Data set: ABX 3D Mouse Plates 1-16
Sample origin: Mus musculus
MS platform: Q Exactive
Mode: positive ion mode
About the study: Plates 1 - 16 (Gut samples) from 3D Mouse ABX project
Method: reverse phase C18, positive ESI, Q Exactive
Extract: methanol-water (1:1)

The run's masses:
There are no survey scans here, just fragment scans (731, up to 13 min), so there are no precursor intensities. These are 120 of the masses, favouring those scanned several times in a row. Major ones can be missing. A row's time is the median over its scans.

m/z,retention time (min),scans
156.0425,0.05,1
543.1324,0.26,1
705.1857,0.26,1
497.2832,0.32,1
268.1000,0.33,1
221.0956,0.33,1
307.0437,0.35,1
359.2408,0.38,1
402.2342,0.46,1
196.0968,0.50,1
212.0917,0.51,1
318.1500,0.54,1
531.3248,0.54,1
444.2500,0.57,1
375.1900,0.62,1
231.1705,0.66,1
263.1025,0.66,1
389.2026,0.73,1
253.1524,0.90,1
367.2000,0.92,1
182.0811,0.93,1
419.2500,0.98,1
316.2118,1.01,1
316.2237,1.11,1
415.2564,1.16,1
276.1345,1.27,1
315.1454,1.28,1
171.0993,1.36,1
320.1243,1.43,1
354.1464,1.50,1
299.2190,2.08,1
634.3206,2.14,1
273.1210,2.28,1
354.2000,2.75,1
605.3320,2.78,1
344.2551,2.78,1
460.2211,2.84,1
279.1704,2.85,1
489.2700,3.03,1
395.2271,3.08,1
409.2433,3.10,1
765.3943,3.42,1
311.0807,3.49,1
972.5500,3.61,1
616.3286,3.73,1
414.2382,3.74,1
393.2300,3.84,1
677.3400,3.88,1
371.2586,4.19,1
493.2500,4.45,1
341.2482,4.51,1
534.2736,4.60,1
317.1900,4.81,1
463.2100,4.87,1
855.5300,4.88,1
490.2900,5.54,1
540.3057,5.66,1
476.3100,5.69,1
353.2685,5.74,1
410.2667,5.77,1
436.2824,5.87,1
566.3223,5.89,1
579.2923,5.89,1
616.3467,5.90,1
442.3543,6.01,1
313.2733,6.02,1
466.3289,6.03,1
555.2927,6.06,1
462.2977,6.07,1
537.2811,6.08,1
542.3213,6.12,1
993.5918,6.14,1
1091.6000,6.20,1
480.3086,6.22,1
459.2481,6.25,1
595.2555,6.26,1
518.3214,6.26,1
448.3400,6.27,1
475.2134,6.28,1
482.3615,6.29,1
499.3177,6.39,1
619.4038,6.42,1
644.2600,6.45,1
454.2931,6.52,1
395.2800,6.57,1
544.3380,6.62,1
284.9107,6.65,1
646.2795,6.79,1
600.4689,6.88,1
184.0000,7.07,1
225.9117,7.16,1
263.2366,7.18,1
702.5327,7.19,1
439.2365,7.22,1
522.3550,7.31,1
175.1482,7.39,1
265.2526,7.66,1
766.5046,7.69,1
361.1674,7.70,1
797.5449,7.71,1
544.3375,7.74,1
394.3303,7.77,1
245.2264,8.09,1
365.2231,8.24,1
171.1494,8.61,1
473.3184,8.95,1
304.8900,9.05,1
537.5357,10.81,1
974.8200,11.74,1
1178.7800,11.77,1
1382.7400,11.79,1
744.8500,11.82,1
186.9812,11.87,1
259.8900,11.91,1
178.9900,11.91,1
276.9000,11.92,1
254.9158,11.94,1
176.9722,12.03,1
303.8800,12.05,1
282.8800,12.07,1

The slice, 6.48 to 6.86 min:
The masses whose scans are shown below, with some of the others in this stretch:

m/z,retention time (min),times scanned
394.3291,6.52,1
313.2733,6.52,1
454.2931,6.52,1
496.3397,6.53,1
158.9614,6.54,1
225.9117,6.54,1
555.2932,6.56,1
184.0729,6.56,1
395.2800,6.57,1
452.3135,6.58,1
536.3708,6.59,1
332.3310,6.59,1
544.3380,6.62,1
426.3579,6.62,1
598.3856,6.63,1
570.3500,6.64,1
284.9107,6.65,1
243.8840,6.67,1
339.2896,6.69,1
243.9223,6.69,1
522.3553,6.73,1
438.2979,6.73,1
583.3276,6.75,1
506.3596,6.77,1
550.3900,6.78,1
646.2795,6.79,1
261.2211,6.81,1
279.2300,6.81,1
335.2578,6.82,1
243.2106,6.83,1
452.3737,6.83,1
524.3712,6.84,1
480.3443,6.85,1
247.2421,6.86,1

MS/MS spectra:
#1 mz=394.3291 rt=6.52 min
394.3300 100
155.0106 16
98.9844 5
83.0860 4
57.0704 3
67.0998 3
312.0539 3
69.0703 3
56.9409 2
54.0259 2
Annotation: Low-mass fragments fit 83.0860 C6H11+, 69.0703 C5H9+, 57.0704 C4H9+.

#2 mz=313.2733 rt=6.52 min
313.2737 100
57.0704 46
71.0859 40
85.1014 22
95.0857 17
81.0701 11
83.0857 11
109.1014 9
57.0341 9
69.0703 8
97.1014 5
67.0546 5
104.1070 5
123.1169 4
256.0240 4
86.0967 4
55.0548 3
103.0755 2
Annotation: Likely the lipid MG 16:0 (C19H38O4, [M+H-H2O]+). Estimated probability 0.84.
Annotated peaks: 55.0548 C4H7+ | 57.0341 C3H5O+ | 57.0704 C4H9+ | 67.0546 C5H7+ | 69.0703 C5H9+ | 71.0859 C5H11+ | 81.0701 C6H9+ | 83.0857 C6H11+ | 85.1014 C6H13+ | 95.0857 C7H11+ | 97.1014 C7H13+ | 109.1014 C8H13+ | 123.1169 C9H15+ | 313.2737 precursor

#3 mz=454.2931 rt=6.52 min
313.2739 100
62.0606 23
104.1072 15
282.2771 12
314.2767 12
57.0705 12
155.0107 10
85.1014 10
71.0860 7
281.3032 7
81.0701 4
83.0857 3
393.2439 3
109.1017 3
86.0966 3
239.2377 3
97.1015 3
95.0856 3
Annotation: lysophosphatidylethanolamine; LPE 16:0; C21H44NO7P; [M+H]+.
Annotated peaks: 57.0705 C4H9+ | 62.0606 C2H8NO+ | 71.0860 C5H11+ | 85.1014 C6H13+ | 155.0107 C3H8O5P+ | 313.2739 C19H37O3+

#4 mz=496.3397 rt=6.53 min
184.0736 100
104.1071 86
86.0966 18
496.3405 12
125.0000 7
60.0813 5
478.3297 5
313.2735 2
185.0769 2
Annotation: LPC 16:0, C24H50NO7P, [M+H]+; lysophosphatidylcholine by its class-specific fragments. Branching and the place of the chain on the backbone are not determined.
Annotated peaks: 60.0813 C3H10N+ | 86.0966 C5H12N+ | 104.1071 C5H14NO+ | 125.0000 C2H6O4P+ | 184.0736 C5H15NO4P+ | 478.3297 C24H49NO6P+ | 496.3405 precursor

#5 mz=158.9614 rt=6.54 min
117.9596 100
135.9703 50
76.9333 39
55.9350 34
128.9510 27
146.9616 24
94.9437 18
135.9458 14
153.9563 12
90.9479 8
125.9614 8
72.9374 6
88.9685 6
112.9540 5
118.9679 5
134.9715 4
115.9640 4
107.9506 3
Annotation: Likely salt cluster ion. Estimated probability 0.80.

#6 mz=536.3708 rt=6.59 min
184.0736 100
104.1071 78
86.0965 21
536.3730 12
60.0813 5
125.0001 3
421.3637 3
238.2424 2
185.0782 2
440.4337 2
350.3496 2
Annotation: lysophosphatidylcholine; LPC 19:1; C27H54NO7P; [M+H]+.
Annotated peaks: 60.0813 C3H10N+ | 86.0965 C5H12N+ | 104.1071 C5H14NO+ | 184.0736 C5H15NO4P+ | 536.3730 precursor

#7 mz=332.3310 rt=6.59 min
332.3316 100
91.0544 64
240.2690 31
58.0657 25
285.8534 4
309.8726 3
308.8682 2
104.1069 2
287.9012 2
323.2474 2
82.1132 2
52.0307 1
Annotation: [M]+ of C23H42N: Benzyl-dimethyl-tetradecylammonium, CCCCCCCCCCCCCC[N+](C)(C)Cc1ccccc1, or an isomer much like it. Estimated probability 0.95.
Annotated peaks: 58.0657 C3H8N+ | 91.0544 C7H7+ | 240.2690 C16H34N+ | 332.3316 precursor

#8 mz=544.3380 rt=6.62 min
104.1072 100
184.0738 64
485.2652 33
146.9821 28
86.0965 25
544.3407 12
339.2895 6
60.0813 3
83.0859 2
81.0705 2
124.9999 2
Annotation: C26H52NO7P, [M+Na]+: LPC 18:1 or an isomer (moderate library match). Double-bond position and branching are not determined.
Annotated peaks: 81.0705 C6H9+ | 83.0859 C6H11+ | 86.0965 C5H12N+ | 104.1072 C5H14NO+ | 146.9821 C2H5NaO4P+ | 339.2895 C21H39O3+ | 544.3407 precursor

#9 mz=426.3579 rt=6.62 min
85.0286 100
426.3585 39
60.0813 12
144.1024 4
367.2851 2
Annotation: acylcarnitine; CAR 18:1; C25H47NO4; [M+H]+.
Annotated peaks: 60.0813 C3H10N+ | 85.0286 C4H5O2+ | 144.1024 C7H14NO2+ | 426.3585 precursor

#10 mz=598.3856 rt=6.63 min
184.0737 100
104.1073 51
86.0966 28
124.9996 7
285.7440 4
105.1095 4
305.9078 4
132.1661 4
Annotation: LPC 24:5, C32H56NO7P, [M+H]+; lysophosphatidylcholine by its class-specific fragments.
Annotated peaks: 86.0966 C5H12N+ | 104.1073 C5H14NO+ | 124.9996 C2H6O4P+ | 184.0737 C5H15NO4P+

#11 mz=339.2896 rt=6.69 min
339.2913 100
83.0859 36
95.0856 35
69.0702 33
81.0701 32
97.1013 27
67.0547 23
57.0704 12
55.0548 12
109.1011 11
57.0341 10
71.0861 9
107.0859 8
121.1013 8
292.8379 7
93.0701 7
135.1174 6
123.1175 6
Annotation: C21H39O3+; most likely C21H40O4 as [M+H-H2O]+. No structure assigned. Estimated probability 0.96.
Annotated peaks: 55.0548 C4H7+ | 57.0341 C3H5O+ | 57.0704 C4H9+ | 67.0547 C5H7+ | 69.0702 C5H9+ | 71.0861 C5H11+ | 81.0701 C6H9+ | 83.0859 C6H11+ | 93.0701 C7H9+ | 95.0856 C7H11+ | 97.1013 C7H13+ | 107.0859 C8H11+ | 109.1011 C8H13+ | 121.1013 C9H13+ | 123.1175 C9H15+ | 135.1174 C10H15+ | 339.2913 precursor

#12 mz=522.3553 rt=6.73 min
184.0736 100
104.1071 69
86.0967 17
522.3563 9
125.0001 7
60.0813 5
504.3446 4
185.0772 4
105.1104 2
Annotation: LPC 18:1, C26H52NO7P, [M+H]+; lysophosphatidylcholine by its class-specific fragments.
Annotated peaks: 60.0813 C3H10N+ | 86.0967 C5H12N+ | 104.1071 C5H14NO+ | 125.0001 C2H6O4P+ | 184.0736 C5H15NO4P+ | 504.3446 C26H51NO6P+ | 522.3563 precursor

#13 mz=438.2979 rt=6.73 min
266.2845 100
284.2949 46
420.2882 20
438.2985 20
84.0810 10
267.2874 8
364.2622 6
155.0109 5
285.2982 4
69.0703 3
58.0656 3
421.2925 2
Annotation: Lipid LPE O-16:1 (C21H44NO6P, [M+H]+), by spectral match.
Annotated peaks: 84.0810 C5H10N+ | 155.0109 C3H8O5P+ | 266.2845 C18H36N+ | 284.2949 C18H38NO+ | 364.2622 C18H39NO4P+ | 420.2882 C21H43NO5P+ | 438.2985 precursor

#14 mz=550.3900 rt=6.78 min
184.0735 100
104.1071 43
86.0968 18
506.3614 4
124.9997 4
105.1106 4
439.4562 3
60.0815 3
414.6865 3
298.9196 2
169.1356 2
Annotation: Composition C28H57NO7P+; not identified further. Estimated probability 1.00.
Annotated peaks: 86.0968 C5H12N+ | 104.1071 C5H14NO+ | 184.0735 C5H15NO4P+ | 506.3614 C26H53NO6P+

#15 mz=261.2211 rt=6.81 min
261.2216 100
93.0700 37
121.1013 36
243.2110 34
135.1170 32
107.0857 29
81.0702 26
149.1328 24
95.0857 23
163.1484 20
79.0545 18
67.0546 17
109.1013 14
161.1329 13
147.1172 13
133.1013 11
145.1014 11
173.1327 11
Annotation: Composition C18H29O+; not identified further. Estimated probability 1.00.
Annotated peaks: 67.0546 C5H7+ | 79.0545 C6H7+ | 81.0702 C6H9+ | 93.0700 C7H9+ | 95.0857 C7H11+ | 107.0857 C8H11+ | 109.1013 C8H13+ | 121.1013 C9H13+ | 133.1013 C10H13+ | 135.1170 C10H15+ | 145.1014 C11H13+ | 147.1172 C11H15+ | 149.1328 C11H17+ | 161.1329 C12H17+ | 163.1484 C12H19+ | 173.1327 C13H17+ | 243.2110 C18H27+ | 261.2216 precursor

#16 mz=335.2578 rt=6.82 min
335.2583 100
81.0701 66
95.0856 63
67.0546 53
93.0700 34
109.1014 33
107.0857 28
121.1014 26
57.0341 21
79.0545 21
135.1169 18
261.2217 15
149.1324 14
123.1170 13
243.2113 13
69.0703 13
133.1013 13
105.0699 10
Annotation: Composition C21H35O3+; not identified further. Estimated probability 1.00.
Annotated peaks: 57.0341 C3H5O+ | 67.0546 C5H7+ | 69.0703 C5H9+ | 79.0545 C6H7+ | 81.0701 C6H9+ | 93.0700 C7H9+ | 95.0856 C7H11+ | 105.0699 C8H9+ | 107.0857 C8H11+ | 109.1014 C8H13+ | 121.1014 C9H13+ | 123.1170 C9H15+ | 133.1013 C10H13+ | 135.1169 C10H15+ | 149.1324 C11H17+ | 243.2113 C18H27+ | 261.2217 C18H29O+ | 335.2583 precursor

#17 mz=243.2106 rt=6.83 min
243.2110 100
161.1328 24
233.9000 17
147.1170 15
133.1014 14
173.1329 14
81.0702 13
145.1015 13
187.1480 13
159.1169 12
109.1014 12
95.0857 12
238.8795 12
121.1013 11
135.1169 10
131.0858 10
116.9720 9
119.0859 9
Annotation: Composition C18H27+; not identified further. Estimated probability 0.98.
Annotated peaks: 81.0702 C6H9+ | 95.0857 C7H11+ | 109.1014 C8H13+ | 119.0859 C9H11+ | 121.1013 C9H13+ | 131.0858 C10H11+ | 133.1014 C10H13+ | 135.1169 C10H15+ | 145.1015 C11H13+ | 147.1170 C11H15+ | 159.1169 C12H15+ | 161.1328 C12H17+ | 173.1329 C13H17+ | 187.1480 C14H19+ | 243.2110 precursor

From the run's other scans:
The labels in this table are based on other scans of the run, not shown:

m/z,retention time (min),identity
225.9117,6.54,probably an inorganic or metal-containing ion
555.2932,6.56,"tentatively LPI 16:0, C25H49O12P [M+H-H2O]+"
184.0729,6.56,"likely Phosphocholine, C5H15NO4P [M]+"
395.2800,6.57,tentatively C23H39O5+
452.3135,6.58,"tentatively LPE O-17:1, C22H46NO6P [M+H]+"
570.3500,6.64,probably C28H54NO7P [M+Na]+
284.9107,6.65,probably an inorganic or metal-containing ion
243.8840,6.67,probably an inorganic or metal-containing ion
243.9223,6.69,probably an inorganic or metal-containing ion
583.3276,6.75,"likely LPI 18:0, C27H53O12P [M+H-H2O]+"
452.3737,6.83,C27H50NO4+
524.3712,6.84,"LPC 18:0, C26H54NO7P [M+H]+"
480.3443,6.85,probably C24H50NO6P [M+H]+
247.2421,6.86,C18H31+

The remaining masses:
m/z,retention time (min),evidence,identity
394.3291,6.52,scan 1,no label
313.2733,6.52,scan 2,"likely MG 16:0, C19H38O4 [M+H-H2O]+"
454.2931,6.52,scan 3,"LPE 16:0, C21H44NO7P [M+H]+"
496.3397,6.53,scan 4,"LPC 16:0, C24H50NO7P [M+H]+"
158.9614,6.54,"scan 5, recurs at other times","probably a salt cluster ion (perhaps background, or a peak's tail)"
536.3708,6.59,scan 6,"LPC 19:1, C27H54NO7P [M+H]+"
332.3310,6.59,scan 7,"Benzyl-dimethyl-tetradecylammonium or an isomer, C23H42N [M]+, usually a lab contaminant"
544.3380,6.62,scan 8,"tentatively LPC 18:1 or an isomer, C26H52NO7P [M+Na]+"
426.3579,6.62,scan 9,"CAR 18:1, C25H47NO4 [M+H]+"
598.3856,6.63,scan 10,"LPC 24:5, C32H56NO7P [M+H]+"
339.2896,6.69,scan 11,probably C21H40O4 [M+H-H2O]+
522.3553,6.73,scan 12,"LPC 18:1, C26H52NO7P [M+H]+"
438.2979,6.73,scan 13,"putatively LPE O-16:1, C21H44NO6P [M+H]+"
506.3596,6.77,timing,probably [M+H-H2O]+ of the molecule that gives 524.3712 (LPC 18:0)
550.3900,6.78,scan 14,C28H57NO7P+
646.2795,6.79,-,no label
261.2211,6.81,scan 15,C18H29O+
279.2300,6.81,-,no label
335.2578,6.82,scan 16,C21H35O3+
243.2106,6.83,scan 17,C18H27+

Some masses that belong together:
- At 6.84 min, 2 masses probably come from one molecule, LPC 18:0 (C26H54NO7P): 524.3712 [M+H]+ and 506.3596 [M+H-H2O]+.